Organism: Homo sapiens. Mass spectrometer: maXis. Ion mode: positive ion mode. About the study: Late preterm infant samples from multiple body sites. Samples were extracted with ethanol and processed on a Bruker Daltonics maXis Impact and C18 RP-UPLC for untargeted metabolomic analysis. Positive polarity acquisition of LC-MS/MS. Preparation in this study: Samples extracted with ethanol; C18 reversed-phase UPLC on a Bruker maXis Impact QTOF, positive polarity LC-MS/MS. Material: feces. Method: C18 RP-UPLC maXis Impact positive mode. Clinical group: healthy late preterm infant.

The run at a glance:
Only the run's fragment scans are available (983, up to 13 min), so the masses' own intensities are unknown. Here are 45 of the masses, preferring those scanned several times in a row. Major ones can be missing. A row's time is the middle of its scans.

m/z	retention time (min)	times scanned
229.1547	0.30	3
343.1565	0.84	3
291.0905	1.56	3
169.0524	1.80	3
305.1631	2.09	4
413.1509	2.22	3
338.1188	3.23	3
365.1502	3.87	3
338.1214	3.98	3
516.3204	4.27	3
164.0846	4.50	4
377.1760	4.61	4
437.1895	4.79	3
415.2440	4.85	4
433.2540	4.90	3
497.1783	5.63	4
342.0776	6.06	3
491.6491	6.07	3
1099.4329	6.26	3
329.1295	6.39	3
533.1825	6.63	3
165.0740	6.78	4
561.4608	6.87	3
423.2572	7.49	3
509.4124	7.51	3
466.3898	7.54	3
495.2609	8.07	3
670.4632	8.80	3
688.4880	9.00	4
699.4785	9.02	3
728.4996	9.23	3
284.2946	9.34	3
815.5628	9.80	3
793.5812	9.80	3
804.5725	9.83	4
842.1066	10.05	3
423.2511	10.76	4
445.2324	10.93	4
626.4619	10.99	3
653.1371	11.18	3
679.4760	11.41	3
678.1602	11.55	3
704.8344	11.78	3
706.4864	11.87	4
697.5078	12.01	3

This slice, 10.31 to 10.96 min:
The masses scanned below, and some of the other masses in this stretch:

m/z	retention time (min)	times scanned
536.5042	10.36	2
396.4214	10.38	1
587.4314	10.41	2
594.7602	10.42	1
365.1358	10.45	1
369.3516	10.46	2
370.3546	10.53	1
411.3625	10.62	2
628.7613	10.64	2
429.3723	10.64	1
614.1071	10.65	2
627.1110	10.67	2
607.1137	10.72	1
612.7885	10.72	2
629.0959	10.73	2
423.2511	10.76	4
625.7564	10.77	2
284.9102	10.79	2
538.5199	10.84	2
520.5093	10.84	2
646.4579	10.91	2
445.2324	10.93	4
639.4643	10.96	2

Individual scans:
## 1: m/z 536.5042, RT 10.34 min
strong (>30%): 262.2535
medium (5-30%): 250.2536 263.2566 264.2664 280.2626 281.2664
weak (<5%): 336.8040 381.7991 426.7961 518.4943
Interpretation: A weak lead: Cer 34:2;O2, C34H65NO3, [M+H]+.
Annotated peaks: 280.2626 C18H34NO+; 264.2664 C18H34N+; 262.2535 C18H32N+; 250.2536 C17H32N+

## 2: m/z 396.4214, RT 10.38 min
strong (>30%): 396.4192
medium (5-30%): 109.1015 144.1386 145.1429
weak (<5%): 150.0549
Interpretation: [M+H]+ of C26H53NO; probably N-octadecyloctanamide, CCCCCCCCCCCCCCCCCCNC(=O)CCCCCCC or a near isomer. A better scan would help confirm this.
Annotated peaks: 396.4192 C26H54NO+ (precursor); 144.1386 C8H18NO+; 109.1015 C8H13+

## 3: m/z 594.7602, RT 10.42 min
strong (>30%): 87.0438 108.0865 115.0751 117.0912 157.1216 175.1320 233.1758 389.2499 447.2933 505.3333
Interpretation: Small ions: 87.0438 C4H7O2+.

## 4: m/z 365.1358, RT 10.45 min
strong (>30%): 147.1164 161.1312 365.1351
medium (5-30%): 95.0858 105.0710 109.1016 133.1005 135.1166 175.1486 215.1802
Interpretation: C20H22NaO5+; most likely C20H22O5 as [M+Na]+. No structure assigned.
Ranked candidates for C20H22O5 [M+Na]+: Di(propylene glycol) dibenzoate, CC(COCC(C)OC(=O)c1ccccc1)OC(=O)c1ccccc1: 0.14; (5-benzoyloxy-3-hydroxy-3-methylpentyl) benzoate, CC(O)(CCOC(=O)c1ccccc1)CCOC(=O)c1ccccc1: 0.04; none of these: 0.82
Annotated peaks: 365.1351 C20H22NaO5+ (precursor); 175.1486 C13H19+; 147.1164 C11H15+; 135.1166 C10H15+; 109.1016 C8H13+; 105.0710 C8H9+; 95.0858 C7H11+

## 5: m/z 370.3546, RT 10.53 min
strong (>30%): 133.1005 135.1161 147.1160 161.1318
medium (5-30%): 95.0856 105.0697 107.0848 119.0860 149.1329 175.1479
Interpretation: Best ion formula, uncertain: C27H45+. The selected precursor is its M+1 isotope peak.

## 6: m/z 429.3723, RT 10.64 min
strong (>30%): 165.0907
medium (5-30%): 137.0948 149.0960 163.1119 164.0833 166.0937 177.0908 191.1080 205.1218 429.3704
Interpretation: C29H49O2+; most likely C29H48O2 as [M+H]+. No structure assigned.
Annotated peaks: 429.3704 C29H49O2+ (precursor); 205.1218 C13H17O2+; 191.1080 C12H15O2+; 177.0908 C11H13O2+; 165.0907 C10H13O2+; 163.1119 C11H15O+; 149.0960 C10H13O+; 137.0948 C9H13O+

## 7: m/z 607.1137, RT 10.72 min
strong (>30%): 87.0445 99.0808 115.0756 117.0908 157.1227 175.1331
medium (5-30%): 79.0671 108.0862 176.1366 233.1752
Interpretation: Small ions: 87.0445 C4H7O2+.

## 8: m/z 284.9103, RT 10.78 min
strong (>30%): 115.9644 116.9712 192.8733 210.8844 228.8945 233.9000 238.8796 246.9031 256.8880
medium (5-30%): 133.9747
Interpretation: Likely inorganic or metal-containing ion.

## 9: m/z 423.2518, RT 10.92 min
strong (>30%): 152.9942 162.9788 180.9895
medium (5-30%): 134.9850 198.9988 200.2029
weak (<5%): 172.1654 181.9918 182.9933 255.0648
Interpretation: [M+H]+ of C20H39O7P; best candidate, uncertain: dibutyl 2-dibutoxyphosphorylbutanedioate, CCCCOC(=O)CC(C(=O)OCCCC)P(=O)(OCCCC)OCCCC. A better scan would help confirm this.
Ranked candidates for C20H39O7P [M+H]+: dibutyl 2-dibutoxyphosphorylbutanedioate, CCCCOC(=O)CC(C(=O)OCCCC)P(=O)(OCCCC)OCCCC: 0.55; none of these: 0.45
Annotated peaks: 255.0648 C8H16O7P+; 198.9988 C4H8O7P+; 180.9895 C4H6O6P+; 162.9788 C4H4O5P+; 152.9942 C3H6O5P+; 134.9850 C3H4O4P+

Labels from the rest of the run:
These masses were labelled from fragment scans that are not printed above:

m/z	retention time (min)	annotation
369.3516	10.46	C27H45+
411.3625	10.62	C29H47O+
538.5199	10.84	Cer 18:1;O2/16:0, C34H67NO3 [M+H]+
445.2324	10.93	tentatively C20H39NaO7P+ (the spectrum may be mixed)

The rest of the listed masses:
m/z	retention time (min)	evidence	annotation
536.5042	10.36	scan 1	tentatively Cer 34:2;O2, C34H65NO3 [M+H]+
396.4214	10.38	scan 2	likely N-octadecyloctanamide or an isomer, C26H53NO [M+H]+
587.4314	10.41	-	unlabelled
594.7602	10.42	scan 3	unlabelled
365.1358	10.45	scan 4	probably C20H22O5 [M+Na]+
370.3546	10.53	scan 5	perhaps an isotope peak of C27H45+
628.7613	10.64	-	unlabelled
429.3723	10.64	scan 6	probably C29H48O2 [M+H]+
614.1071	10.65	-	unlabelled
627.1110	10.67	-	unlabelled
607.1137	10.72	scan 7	unlabelled
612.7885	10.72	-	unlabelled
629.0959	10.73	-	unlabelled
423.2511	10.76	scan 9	tentatively dibutyl 2-dibutoxyphosphorylbutanedioate, C20H39O7P [M+H]+, usually a lab contaminant
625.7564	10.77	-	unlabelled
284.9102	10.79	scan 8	probably an inorganic or metal-containing ion
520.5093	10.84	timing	probably [M+H-H2O]+ of the molecule that gives 538.5199 (Cer 18:1;O2/16:0)
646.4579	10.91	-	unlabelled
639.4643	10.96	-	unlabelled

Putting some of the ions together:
- At 10.84 min, 2 masses probably come from one molecule, Cer 18:1;O2/16:0 (C34H67NO3): 538.5199 [M+H]+ and 520.5093 [M+H-H2O]+.